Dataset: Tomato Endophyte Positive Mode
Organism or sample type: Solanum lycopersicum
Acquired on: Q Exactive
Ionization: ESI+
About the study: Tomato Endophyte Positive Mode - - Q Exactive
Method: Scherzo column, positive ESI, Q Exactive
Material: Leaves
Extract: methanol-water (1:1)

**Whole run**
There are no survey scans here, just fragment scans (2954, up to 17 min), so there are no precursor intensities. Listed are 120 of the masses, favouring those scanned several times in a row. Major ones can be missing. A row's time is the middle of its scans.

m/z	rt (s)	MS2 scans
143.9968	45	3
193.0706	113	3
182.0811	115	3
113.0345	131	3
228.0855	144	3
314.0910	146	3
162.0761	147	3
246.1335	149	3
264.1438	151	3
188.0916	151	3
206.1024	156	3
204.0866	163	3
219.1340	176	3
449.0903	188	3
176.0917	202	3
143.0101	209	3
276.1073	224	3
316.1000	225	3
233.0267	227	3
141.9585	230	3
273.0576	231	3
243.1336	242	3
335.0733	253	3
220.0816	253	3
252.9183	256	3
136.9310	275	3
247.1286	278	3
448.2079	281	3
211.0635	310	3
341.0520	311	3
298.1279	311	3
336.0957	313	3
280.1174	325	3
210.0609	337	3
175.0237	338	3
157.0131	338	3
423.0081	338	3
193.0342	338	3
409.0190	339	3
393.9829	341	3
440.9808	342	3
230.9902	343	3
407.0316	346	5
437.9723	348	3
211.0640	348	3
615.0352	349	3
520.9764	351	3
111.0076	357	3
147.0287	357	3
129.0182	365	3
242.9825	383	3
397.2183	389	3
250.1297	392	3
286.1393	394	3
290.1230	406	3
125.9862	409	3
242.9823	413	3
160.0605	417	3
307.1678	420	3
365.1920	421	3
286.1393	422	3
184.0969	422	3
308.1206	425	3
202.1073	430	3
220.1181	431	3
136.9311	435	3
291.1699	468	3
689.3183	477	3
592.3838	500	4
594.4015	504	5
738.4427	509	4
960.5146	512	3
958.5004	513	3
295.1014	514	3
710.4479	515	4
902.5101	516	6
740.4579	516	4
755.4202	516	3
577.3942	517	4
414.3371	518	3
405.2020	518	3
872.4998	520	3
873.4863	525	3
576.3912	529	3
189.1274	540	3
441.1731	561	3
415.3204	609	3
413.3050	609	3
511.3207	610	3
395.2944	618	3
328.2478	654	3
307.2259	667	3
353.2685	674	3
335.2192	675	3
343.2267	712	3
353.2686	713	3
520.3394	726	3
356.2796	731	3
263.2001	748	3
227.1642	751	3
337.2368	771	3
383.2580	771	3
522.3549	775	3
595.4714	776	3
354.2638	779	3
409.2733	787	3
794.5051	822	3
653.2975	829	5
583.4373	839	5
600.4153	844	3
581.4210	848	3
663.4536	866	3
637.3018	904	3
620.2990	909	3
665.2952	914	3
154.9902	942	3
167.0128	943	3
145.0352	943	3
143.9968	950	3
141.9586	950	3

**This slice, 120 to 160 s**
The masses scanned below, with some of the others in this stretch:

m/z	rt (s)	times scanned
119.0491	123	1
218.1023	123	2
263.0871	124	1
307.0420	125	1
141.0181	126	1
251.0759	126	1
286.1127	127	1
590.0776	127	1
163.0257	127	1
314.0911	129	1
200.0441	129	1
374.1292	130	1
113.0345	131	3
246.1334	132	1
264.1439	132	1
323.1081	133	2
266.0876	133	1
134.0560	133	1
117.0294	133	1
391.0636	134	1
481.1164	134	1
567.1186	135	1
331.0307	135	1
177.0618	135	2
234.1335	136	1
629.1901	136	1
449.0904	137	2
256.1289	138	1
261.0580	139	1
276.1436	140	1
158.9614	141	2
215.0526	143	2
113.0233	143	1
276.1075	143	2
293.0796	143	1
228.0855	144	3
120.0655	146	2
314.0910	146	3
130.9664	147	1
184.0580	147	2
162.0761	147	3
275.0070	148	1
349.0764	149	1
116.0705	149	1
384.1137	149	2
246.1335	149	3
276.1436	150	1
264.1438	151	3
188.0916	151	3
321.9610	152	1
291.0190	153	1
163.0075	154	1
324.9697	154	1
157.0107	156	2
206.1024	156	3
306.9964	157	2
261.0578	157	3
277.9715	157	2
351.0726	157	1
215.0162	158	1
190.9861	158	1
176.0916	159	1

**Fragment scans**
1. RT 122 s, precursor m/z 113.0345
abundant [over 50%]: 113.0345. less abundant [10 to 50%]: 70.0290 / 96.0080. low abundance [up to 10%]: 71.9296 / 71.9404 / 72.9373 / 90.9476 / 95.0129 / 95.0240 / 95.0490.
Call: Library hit: Uracil; C4H4N2O2; [M+H]+; O=c1cc[nH]c(=O)[nH]1. (Diazines).
Peak assignments: 113.0345 C4H5N2O2+ (precursor); 96.0080 C4H2NO2+ (NH3 lost); 95.0240 C4H3N2O+ (H2O lost); 70.0290 C3H4NO+ (HNCO lost)

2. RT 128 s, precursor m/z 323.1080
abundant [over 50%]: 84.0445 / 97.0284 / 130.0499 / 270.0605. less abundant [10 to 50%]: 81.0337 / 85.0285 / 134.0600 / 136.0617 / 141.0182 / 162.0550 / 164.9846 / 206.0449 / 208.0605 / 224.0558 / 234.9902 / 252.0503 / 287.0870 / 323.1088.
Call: C11H19N2O9+; most likely C11H18N2O9 as [M+H]+. No structure assigned. Class: Carboxylic acids and derivatives.
Peak assignments: 323.1088 C11H19N2O9+ (precursor); 287.0870 C11H15N2O7+ (2 H2O lost); 270.0605 C11H12NO7+ (2 H2O + NH3 lost); 252.0503 C11H10NO6+; 224.0558 C10H10NO5+; 208.0605 C10H10NO4+; 206.0449 C10H8NO4+; 162.0550 C9H8NO2+; 141.0182 C6H5O4+ (C5H14N2O5 lost); 134.0600 C8H8NO+; 130.0499 C5H8NO3+ (C6H11NO6 lost); 97.0284 C5H5O2+; 85.0285 C4H5O2+; 84.0445 C4H6NO+; 81.0337 C5H5O+

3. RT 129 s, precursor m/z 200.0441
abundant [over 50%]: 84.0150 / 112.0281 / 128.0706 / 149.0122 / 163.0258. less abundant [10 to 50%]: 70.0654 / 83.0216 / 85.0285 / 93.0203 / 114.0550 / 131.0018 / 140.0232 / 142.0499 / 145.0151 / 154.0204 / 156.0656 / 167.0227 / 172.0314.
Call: Precursor loses C2H4O2 to 140.0232. Low-mass fragments fit 142.0499 C6H8NO3+. No confident formula. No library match.

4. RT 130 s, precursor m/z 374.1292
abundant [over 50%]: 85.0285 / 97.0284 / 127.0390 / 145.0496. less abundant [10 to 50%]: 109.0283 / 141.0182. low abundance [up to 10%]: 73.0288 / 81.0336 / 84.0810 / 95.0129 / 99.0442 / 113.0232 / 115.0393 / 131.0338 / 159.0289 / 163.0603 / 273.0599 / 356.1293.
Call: C12H24NO12+; most likely C12H20O12 as [M+NH4]+. No structure assigned.
Peak assignments: 163.0603 C6H11O5+; 159.0289 C6H7O5+; 145.0496 C6H9O4+; 141.0182 C6H5O4+; 127.0390 C6H7O3+; 115.0393 C5H7O3+; 113.0232 C5H5O3+; 109.0283 C6H5O2+; 99.0442 C5H7O2+; 97.0284 C5H5O2+; 95.0129 C5H3O2+; 85.0285 C4H5O2+; 81.0336 C5H5O+; 73.0288 C3H5O2+
Chance of each structure for C12H20O12 [M+NH4]+: Glca-gal, O=C(O)C1OC(OC2C(O)C(O)OC(CO)C2O)C(O)C(O)C1O (7%); 4-O-Glucopyranuronosyl-galactose, O=C(O)C1OC(OC2C(CO)OC(O)C(O)C2O)C(O)C(O)C1O (4%); not listed (89%)

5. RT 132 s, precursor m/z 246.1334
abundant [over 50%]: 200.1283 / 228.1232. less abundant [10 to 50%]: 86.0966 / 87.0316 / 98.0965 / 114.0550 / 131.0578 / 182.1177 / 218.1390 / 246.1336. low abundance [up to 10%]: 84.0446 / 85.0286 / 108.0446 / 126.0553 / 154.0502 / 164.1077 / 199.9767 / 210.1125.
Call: Composition C11H20NO5+; not identified further. Class: Carboxylic acids and derivatives.
Peak assignments: 246.1336 C11H20NO5+ (precursor); 228.1232 C11H18NO4+ (H2O lost); 218.1390 C10H20NO4+ (CO lost); 210.1125 C11H16NO3+ (2 H2O lost); 200.1283 C10H18NO3+ (CH2O2 lost); 182.1177 C10H16NO2+ (CH2O2 + H2O lost); 164.1077 C10H14NO+; 126.0553 C6H8NO2+ (C5H12O3 lost); 114.0550 C5H8NO2+ (C6H12O3 lost); 108.0446 C6H6NO+; 98.0965 C6H12N+ (C5H8O5 lost); 86.0966 C5H12N+ (C6H8O5 lost); 85.0286 C4H5O2+ (C7H15NO3 lost)

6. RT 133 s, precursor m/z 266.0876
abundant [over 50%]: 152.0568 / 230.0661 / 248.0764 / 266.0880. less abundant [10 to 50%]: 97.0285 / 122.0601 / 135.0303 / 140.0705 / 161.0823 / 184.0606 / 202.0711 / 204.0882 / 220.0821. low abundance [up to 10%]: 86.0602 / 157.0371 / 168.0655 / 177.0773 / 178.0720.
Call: Tentative composition C9H16NO8+.
Peak assignments: 266.0880 C9H16NO8+ (precursor); 248.0764 C9H14NO7+ (H2O lost); 230.0661 C9H12NO6+ (2 H2O lost); 220.0821 C8H14NO6+ (CH2O2 lost); 202.0711 C8H12NO5+ (CH2O2 + H2O lost); 184.0606 C8H10NO4+; 168.0655 C8H10NO3+; 140.0705 C7H10NO2+ (C2H6O6 lost); 122.0601 C7H8NO+; 97.0285 C5H5O2+ (C4H11NO6 lost); 86.0602 C4H8NO+ (C5H8O7 lost)
Chance of each structure for C9H15NO8 [M+H]+: CC(NC(=O)C1OC(O)C(O)C(O)C1O)C(=O)O (in silico) (12%); CC(NC(=O)C(O)C(O)C(O)C(O)C=O)C(=O)O (in silico) (3%); not listed (85%)

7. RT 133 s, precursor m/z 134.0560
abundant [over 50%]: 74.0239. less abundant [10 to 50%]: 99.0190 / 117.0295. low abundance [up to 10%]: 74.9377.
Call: Composition C3H8N3O3+; not identified further.
Peak assignments: 117.0295 C3H5N2O3+ (NH3 lost); 99.0190 C3H3N2O2+ (H2O + NH3 lost); 74.0239 C2H4NO2+ (CH4N2O lost)

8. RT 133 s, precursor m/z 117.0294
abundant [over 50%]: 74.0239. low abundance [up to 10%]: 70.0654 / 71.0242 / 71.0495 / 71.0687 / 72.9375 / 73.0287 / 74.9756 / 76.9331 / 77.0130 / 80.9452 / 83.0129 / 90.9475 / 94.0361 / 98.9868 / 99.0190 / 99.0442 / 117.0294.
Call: Tentative composition C3H5N2O3+.
Peak assignments: 117.0294 C3H5N2O3+ (precursor); 99.0190 C3H3N2O2+ (H2O lost); 74.0239 C2H4NO2+ (HNCO lost)

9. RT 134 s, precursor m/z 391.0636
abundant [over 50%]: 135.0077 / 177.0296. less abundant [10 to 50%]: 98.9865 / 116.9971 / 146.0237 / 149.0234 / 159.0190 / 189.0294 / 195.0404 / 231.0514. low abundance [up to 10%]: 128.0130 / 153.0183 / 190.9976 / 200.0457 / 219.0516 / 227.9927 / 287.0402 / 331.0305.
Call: Formula candidates: C12H16N4O9P+, score 0.08. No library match.

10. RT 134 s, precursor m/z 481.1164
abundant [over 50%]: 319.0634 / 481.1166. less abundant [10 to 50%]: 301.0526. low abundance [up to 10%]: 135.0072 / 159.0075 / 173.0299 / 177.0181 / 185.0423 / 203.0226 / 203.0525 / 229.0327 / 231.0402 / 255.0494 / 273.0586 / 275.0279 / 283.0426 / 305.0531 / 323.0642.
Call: C16H26NaO15+; most likely C16H26O15 as [M+Na]+. No structure assigned.
Peak assignments: 481.1166 C16H26NaO15+ (precursor); 319.0634 C10H16NaO10+ (C6H10O5 lost); 301.0526 C10H14NaO9+ (C6H12O6 lost); 283.0426 C10H12NaO8+ (C6H14O7 lost); 273.0586 C9H14NaO8+; 229.0327 C7H10NaO7+; 203.0525 C6H12NaO6+; 185.0423 C6H10NaO5+

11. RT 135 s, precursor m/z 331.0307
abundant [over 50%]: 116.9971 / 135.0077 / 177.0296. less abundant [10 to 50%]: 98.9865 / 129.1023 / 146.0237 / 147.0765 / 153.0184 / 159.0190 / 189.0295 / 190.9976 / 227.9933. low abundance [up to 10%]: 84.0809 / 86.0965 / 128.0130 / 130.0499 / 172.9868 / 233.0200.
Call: Low-mass fragments fit 130.0499 C5H8NO3+, 129.1023 C6H13N2O+, 86.0965 C5H12N+, 84.0809 C5H10N+. Formula candidates: C9H13N2NaO8P+, score 0.23. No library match.

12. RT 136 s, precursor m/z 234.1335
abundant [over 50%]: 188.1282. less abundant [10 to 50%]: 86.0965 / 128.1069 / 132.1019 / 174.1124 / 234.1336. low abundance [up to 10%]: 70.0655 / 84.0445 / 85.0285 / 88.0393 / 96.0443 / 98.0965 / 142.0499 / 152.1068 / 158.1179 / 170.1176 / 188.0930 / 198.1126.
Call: C10H20NO5+; most likely C10H19NO5 as [M+H]+. No structure assigned. Class: Carboxylic acids and derivatives.
Peak assignments: 234.1336 C10H20NO5+ (precursor); 198.1126 C10H16NO3+ (2 H2O lost); 188.1282 C9H18NO3+ (CH2O2 lost); 174.1124 C8H16NO3+ (C2H4O2 lost); 170.1176 C9H16NO2+ (CH2O2 + H2O lost); 158.1179 C8H16NO2+ (C2H4O3 lost); 152.1068 C9H14NO+; 132.1019 C6H14NO2+ (C4H6O3 lost); 128.1069 C7H14NO+ (C3H6O4 lost); 98.0965 C6H12N+ (C4H8O5 lost); 96.0443 C5H6NO+; 88.0393 C3H6NO2+ (C7H14O3 lost); 86.0965 C5H12N+ (C5H8O5 lost); 85.0285 C4H5O2+ (C6H15NO3 lost); 84.0445 C4H6NO+ (C6H14O4 lost); 70.0655 C4H8N+ (C6H12O5 lost)
Chance of each structure for C10H19NO5 [M+H]+: CC(C)CC(NCC(O)CC(=O)O)C(=O)O (in silico) (16%); CC(C)CC(NCCC(O)C(=O)O)C(=O)O (11%); not listed (73%)

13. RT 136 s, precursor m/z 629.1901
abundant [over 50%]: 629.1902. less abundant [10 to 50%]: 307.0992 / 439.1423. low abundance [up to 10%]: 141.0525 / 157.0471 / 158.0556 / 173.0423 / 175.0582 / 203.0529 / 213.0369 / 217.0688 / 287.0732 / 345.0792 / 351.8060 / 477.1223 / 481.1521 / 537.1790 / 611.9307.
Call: C22H38NaO19+; most likely C22H38O19 as [M+Na]+. No structure assigned. Class: Organooxygen compounds.
Peak assignments: 629.1902 C22H38NaO19+ (precursor); 481.1521 C17H30NaO14+ (C5H8O5 lost); 439.1423 C15H28NaO13+ (C7H10O6 lost); 345.0792 C12H18NaO10+; 307.0992 C10H20NaO9+; 203.0529 C6H12NaO6+; 175.0582 C5H12NaO5+
Chance of each structure for C22H38O19 [M+Na]+: COC1C(C(=O)O)OC(OC2C(OC3COC(OC(CO)C(O)C(O)CO)C(O)C3O)OCC(O)C2O)C(O)C1O (45%); not listed (55%)

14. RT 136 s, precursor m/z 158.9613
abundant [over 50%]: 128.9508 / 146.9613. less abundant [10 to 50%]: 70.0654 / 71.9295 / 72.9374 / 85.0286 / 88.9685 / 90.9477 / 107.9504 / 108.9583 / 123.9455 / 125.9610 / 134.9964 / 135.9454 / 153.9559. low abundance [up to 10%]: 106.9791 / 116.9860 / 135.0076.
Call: Reads as salt cluster ion.

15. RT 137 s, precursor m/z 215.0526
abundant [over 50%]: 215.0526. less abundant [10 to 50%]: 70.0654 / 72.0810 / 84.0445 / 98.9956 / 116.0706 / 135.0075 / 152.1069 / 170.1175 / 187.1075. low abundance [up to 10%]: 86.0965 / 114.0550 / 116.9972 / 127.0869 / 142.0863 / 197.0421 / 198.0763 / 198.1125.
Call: Precursor loses H2O to 197.0421. Low-mass fragments fit 84.0445 C4H6NO+. No confident formula. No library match.

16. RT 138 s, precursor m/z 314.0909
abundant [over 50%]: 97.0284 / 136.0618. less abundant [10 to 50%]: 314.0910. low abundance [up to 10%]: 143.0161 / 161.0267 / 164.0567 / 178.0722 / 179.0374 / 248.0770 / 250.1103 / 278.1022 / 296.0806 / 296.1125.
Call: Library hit: 5'-Deoxy-5'-(methylsulfinyl)adenosine; C11H15N5O4S; [M+H]+; CS(=O)CC1OC(n2cnc3c(N)ncnc32)C(O)C1O. Class: Nucleosides, nucleotides, and analogues / 5'-deoxyribonucleosides.
Peak assignments: 314.0910 C11H16N5O4S+ (precursor); 178.0722 C7H8N5O+ (C4H8O3S lost); 164.0567 C6H6N5O+ (C5H10O3S lost); 143.0161 C6H7O2S+ (C5H9N5O2 lost); 136.0618 C5H6N5+ protonated adenine; 97.0284 C5H5O2+

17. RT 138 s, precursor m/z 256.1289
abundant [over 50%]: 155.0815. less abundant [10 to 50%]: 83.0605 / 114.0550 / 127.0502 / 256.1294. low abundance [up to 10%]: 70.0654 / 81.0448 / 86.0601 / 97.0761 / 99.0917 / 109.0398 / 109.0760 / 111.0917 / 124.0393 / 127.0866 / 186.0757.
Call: Composition C11H18N3O4+; not identified further. Class: Carboxylic acids and derivatives.
Peak assignments: 256.1294 C11H18N3O4+ (precursor); 155.0815 C7H11N2O2+ (C4H7NO2 lost); 127.0866 C6H11N2O+ (C5H7NO3 lost); 127.0502 C5H7N2O2+ (C6H11NO2 lost); 124.0393 C6H6NO2+ (C5H12N2O2 lost); 114.0550 C5H8NO2+ (C6H10N2O2 lost); 97.0761 C5H9N2+ (C6H9NO4 lost); 86.0601 C4H8NO+ (C7H10N2O3 lost); 83.0605 C4H7N2+ (C7H11NO4 lost)

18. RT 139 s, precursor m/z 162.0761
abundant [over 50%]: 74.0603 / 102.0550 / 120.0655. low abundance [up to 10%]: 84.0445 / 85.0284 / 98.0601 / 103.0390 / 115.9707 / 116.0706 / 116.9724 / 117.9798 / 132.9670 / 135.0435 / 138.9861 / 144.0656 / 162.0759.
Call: C6H12NO4+; most likely C6H11NO4 as [M+H]+. No structure assigned. Class: Carboxylic acids and derivatives.
Peak assignments: 162.0759 C6H12NO4+ (precursor); 144.0656 C6H10NO3+ (H2O lost); 120.0655 C4H10NO3+ (C2H2O lost); 116.0706 C5H10NO2+ (CH2O2 lost); 102.0550 C4H8NO2+ (C2H4O2 lost); 98.0601 C5H8NO+ (CH2O2 + H2O lost); 74.0603 C3H8NO+ (C3H4O3 lost)
Chance of each structure for C6H11NO4 [M+H]+: N-acetyl-threonine, CC(=O)NC(C(=O)O)C(C)O (35%); not listed (65%)

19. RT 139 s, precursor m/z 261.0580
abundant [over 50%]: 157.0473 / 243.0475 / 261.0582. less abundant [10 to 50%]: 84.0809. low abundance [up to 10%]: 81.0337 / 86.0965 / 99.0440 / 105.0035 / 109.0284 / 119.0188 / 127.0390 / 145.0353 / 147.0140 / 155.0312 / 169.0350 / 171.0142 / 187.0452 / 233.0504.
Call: Precursor loses H2O to 243.0475. Low-mass fragments fit 81.0337 C5H5O+. No confident formula. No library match.

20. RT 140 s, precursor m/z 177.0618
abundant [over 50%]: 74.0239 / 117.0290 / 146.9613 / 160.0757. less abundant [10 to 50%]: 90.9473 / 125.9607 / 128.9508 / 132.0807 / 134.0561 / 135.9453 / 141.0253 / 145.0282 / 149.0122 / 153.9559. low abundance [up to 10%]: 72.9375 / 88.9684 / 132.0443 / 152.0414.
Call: C4H9N4O4+; most likely C4H8N4O4 as [M+H]+. No structure assigned. Some main peaks are unassigned, so the spectrum may be mixed.

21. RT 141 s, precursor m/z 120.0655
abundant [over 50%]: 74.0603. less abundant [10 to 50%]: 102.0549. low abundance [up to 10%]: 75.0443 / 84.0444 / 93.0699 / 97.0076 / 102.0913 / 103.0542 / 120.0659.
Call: Composition C4H10NO3+; not identified further. Class: Carboxylic acids and derivatives.
Peak assignments: 120.0659 C4H10NO3+ (precursor); 102.0549 C4H8NO2+ (H2O lost); 74.0603 C3H8NO+ (CH2O2 lost)

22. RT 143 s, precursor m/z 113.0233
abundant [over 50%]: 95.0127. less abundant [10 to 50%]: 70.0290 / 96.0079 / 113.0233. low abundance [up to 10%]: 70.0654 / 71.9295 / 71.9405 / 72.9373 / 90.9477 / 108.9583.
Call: [M+H]+ of C5H4O3; a weak lead is 2-Furoic acid, O=C(O)c1ccco1 or something close to it. Class: Furans.
Peak assignments: 113.0233 C5H5O3+ (precursor); 95.0127 C5H3O2+ (H2O lost)
Chance of each structure for C5H4O3 [M+H]+: 2-Furoic acid, O=C(O)c1ccco1 (41%); 3-Furoic acid, O=C(O)c1ccoc1 (3%); not listed (56%)

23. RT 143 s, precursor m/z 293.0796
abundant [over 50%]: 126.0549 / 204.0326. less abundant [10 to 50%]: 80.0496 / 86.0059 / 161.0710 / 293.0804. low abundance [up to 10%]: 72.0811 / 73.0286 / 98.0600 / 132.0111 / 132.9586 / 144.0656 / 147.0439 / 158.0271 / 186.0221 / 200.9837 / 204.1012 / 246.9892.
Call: C10H17N2O6S+; most likely C10H16N2O6S as [M+H]+. No structure assigned. Class: Carboxylic acids and derivatives.
Peak assignments: 293.0804 C10H17N2O6S+ (precursor); 204.0326 C7H10NO4S+ (C3H7NO2 lost); 161.0710 C9H9N2O+; 158.0271 C6H8NO2S+ (C4H9NO4 lost); 147.0439 C9H7O2+; 144.0656 C6H10NO3+ (C4H7NO3S lost); 126.0549 C6H8NO2+ (C4H9NO4S lost); 86.0059 C3H4NS+; 80.0496 C5H6N+
Chance of each structure for C10H16N2O6S [M+H]+: NC(CSC1CC(C(=O)O)NC(C(=O)O)C1)C(=O)O (in silico) (16%); NC(CSC1CC(C(=O)O)NCC1C(=O)O)C(=O)O (in silico) (4%); not listed (80%)

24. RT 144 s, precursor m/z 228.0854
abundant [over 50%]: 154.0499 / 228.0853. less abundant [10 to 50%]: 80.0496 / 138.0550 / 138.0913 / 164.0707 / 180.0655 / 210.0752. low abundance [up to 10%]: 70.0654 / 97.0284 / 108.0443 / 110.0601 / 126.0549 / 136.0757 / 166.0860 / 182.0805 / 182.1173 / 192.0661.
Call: Composition C10H14NO5+; not identified further.
Peak assignments: 228.0853 C10H14NO5+ (precursor); 210.0752 C10H12NO4+ (H2O lost); 180.0655 C9H10NO3+ (CH4O2 lost); 164.0707 C9H10NO2+ (CH2O2 + H2O lost); 154.0499 C7H8NO3+ (C3H6O2 lost); 138.0913 C8H12NO+ (C2H2O4 lost); 138.0550 C7H8NO2+ (C3H6O3 lost); 136.0757 C8H10NO+ (C2H4O4 lost); 126.0549 C6H8NO2+ (C4H6O3 lost); 110.0601 C6H8NO+ (C4H6O4 lost); 108.0443 C6H6NO+ (C4H8O4 lost); 80.0496 C5H6N+ (C5H8O5 lost)

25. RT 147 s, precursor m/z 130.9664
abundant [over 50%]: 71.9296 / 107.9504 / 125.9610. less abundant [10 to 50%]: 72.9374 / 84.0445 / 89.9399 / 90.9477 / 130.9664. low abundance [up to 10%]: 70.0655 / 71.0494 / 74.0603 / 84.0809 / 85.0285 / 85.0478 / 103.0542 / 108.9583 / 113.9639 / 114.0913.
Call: Reads as inorganic or metal-containing ion.

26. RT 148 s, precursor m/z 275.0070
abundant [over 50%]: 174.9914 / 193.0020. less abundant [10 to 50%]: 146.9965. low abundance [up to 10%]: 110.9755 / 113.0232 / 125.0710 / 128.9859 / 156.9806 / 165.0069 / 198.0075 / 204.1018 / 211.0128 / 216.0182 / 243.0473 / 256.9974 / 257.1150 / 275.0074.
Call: Reads as metal adduct ion.

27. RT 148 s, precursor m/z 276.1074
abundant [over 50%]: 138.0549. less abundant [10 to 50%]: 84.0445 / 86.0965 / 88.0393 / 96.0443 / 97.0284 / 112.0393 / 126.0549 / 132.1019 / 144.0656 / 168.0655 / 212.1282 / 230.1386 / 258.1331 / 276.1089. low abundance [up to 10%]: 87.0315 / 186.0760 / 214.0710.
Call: Composition C11H18NO7+; not identified further.
Peak assignments: 276.1089 C11H18NO7+ (precursor); 214.0710 C9H12NO5+ (C2H6O2 lost); 186.0760 C8H12NO4+ (C3H6O3 lost); 168.0655 C8H10NO3+ (C3H8O4 lost); 144.0656 C6H10NO3+ (C5H8O4 lost); 138.0549 C7H8NO2+ (C4H10O5 lost); 132.1019 C6H14NO2+ (C5H4O5 lost); 126.0549 C6H8NO2+ (C5H10O5 lost); 112.0393 C5H6NO2+ (C6H12O5 lost); 97.0284 C5H5O2+ (C6H13NO5 lost); 96.0443 C5H6NO+ (C6H12O6 lost); 88.0393 C3H6NO2+ (C8H12O5 lost); 86.0965 C5H12N+ (C6H6O7 lost); 84.0445 C4H6NO+ (C7H12O6 lost)
Chance of each structure: CC(O)=NC1C2OCC(O2)C(O)C1OC(C)C(=O)O as [M+H]+ (18%); N-Acetylmuramic Acid, CC(=O)NC1C(O)OC(CO)C(O)C1OC(C)C(=O)O as [M+H-H2O]+ (16%); not listed (66%)

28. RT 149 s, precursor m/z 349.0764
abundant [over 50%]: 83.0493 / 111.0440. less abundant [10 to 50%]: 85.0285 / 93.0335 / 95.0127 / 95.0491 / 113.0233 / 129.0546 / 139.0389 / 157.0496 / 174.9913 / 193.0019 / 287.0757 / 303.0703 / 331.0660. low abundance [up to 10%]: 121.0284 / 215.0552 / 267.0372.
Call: C13H17O11+; most likely C13H16O11 as [M+H]+. No structure assigned.
Peak assignments: 331.0660 C13H15O10+ (H2O lost); 303.0703 C12H15O9+ (CH2O2 lost); 287.0757 C12H15O8+ (CH2O3 lost); 215.0552 C9H11O6+ (C4H6O5 lost); 157.0496 C7H9O4+ (C6H8O7 lost); 139.0389 C7H7O3+; 129.0546 C6H9O3+; 121.0284 C7H5O2+; 113.0233 C5H5O3+; 111.0440 C6H7O2+; 95.0491 C6H7O+; 95.0127 C5H3O2+; 93.0335 C6H5O+; 85.0285 C4H5O2+; 83.0493 C5H7O+

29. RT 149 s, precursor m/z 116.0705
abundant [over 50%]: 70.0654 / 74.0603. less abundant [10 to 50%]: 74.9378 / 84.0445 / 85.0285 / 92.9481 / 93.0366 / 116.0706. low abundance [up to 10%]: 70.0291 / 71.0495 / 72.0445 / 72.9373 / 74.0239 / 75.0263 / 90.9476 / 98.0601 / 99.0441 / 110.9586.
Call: C5H10NO2+; most likely C5H9NO2 as [M+H]+. No structure assigned.
Peak assignments: 116.0706 C5H10NO2+ (precursor); 98.0601 C5H8NO+ (H2O lost); 85.0285 C4H5O2+ (CH5N lost); 84.0445 C4H6NO+ (CH4O lost); 74.0603 C3H8NO+ (C2H2O lost); 74.0239 C2H4NO2+ (C3H6 lost); 70.0654 C4H8N+ (CH2O2 lost)
Chance of each structure for C5H9NO2 [M+H]+: Proline, O=C(O)C1CCCN1 (19%); not listed (81%)

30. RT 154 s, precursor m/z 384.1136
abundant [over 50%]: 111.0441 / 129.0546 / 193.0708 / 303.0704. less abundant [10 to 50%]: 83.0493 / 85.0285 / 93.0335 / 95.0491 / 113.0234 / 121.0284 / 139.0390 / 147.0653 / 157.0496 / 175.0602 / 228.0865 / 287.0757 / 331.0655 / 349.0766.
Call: Composition C13H22NO12+; not identified further.
Peak assignments: 349.0766 C13H17O11+ (H2O + NH3 lost); 331.0655 C13H15O10+ (2 H2O + NH3 lost); 303.0704 C12H15O9+; 287.0757 C12H15O8+; 228.0865 C10H14NO5+ (C3H8O7 lost); 193.0708 C7H13O6+ (C6H9NO6 lost); 175.0602 C7H11O5+; 157.0496 C7H9O4+; 147.0653 C6H11O4+; 139.0390 C7H7O3+; 129.0546 C6H9O3+; 121.0284 C7H5O2+; 113.0234 C5H5O3+; 111.0441 C6H7O2+; 95.0491 C6H7O+; 93.0335 C6H5O+; 85.0285 C4H5O2+; 83.0493 C5H7O+

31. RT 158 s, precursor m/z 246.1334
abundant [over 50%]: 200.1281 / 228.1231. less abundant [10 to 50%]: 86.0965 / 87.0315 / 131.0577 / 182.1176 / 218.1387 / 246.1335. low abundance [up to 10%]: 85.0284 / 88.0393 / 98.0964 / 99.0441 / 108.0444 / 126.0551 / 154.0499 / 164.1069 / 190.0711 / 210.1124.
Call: Composition C11H20NO5+; not identified further. Class: Carboxylic acids and derivatives.
Peak assignments: 246.1335 C11H20NO5+ (precursor); 228.1231 C11H18NO4+ (H2O lost); 218.1387 C10H20NO4+ (CO lost); 210.1124 C11H16NO3+ (2 H2O lost); 200.1281 C10H18NO3+ (CH2O2 lost); 190.0711 C7H12NO5+ (C4H8 lost); 182.1176 C10H16NO2+ (CH2O2 + H2O lost); 164.1069 C10H14NO+; 126.0551 C6H8NO2+ (C5H12O3 lost); 108.0444 C6H6NO+; 99.0441 C5H7O2+ (C6H13NO3 lost); 98.0964 C6H12N+ (C5H8O5 lost); 88.0393 C3H6NO2+ (C8H14O3 lost); 86.0965 C5H12N+ (C6H8O5 lost); 85.0284 C4H5O2+ (C7H15NO3 lost)

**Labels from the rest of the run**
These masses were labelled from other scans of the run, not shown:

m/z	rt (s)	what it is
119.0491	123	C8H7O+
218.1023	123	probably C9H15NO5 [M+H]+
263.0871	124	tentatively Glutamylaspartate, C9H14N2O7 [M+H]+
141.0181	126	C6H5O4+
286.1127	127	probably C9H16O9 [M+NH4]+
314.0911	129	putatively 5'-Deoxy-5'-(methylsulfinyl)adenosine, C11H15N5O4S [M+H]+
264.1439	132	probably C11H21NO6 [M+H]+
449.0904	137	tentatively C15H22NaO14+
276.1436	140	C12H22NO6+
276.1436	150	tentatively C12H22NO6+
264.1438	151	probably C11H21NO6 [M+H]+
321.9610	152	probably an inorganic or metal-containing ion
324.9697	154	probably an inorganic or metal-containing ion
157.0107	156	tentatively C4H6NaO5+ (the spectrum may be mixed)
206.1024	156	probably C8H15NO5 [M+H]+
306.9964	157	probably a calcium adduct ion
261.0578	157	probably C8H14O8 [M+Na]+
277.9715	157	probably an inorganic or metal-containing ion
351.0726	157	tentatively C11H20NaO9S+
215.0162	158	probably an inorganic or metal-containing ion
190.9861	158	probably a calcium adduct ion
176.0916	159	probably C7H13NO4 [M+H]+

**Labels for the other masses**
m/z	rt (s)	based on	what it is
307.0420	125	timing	probably [M+K]+ of the molecule that gives 286.1127 (C9H16O9)
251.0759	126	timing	probably [M+H-H2O]+ of the molecule that gives 286.1127 (C9H16O9)
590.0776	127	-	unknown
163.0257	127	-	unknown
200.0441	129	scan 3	unknown
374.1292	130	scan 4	probably C12H20O12 [M+NH4]+
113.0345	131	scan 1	putatively Uracil, C4H4N2O2 [M+H]+
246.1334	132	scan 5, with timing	probably [M+H-H2O]+ of the molecule that gives 264.1439 (C11H21NO6)
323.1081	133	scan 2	probably C11H18N2O9 [M+H]+
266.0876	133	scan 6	tentatively C9H16NO8+
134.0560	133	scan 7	C3H8N3O3+
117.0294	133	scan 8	tentatively C3H5N2O3+
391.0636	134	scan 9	unknown
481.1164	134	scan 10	probably C16H26O15 [M+Na]+
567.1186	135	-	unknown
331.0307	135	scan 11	unknown
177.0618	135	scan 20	probably C4H8N4O4 [M+H]+ (the spectrum may be mixed)
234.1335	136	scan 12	probably C10H19NO5 [M+H]+
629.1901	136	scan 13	probably C22H38O19 [M+Na]+
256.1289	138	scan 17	C11H18N3O4+
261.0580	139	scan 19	unknown
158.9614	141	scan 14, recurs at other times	probably a salt cluster ion (perhaps background, or a peak's tail)
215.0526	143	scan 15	unknown
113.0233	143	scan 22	tentatively 2-Furoic acid or an isomer, C5H4O3 [M+H]+
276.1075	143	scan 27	C11H18NO7+
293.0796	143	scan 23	probably C10H16N2O6S [M+H]+
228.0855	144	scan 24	C10H14NO5+
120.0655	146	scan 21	C4H10NO3+
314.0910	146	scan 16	putatively 5'-Deoxy-5'-(methylsulfinyl)adenosine, C11H15N5O4S [M+H]+
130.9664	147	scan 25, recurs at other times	probably an inorganic or metal-containing ion (perhaps background, or a peak's tail)
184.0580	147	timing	probably [M+Na]+ of the molecule that gives 162.0761 (C6H11NO4)
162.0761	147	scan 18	probably C6H11NO4 [M+H]+
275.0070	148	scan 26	probably a metal adduct ion
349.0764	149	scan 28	probably C13H16O11 [M+H]+
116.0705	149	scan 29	probably C5H9NO2 [M+H]+
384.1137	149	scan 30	C13H22NO12+
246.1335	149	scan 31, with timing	probably [M+H-H2O]+ of the molecule that gives 264.1438 (C11H21NO6)
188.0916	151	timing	probably [M+H-H2O]+ of the molecule that gives 206.1024 (C8H15NO5)
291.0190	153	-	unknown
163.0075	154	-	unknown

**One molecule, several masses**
- At 127 s, 3 masses probably come from one molecule, C9H16O9: 286.1127 [M+NH4]+, 307.0420 [M+K]+ and 251.0759 [M+H-H2O]+.
- At 132 s, 2 masses probably come from one molecule, C11H21NO6: 264.1439 [M+H]+ and 246.1334 [M+H-H2O]+.
- At 147 s, 2 masses probably come from one molecule, C6H11NO4: 162.0761 [M+H]+ and 184.0580 [M+Na]+.
- At 151 s, 2 masses probably come from one molecule, C11H21NO6: 264.1438 [M+H]+ and 246.1335 [M+H-H2O]+.
- At 156 s, 2 masses probably come from one molecule, C8H15NO5: 206.1024 [M+H]+ and 188.0916 [M+H-H2O]+.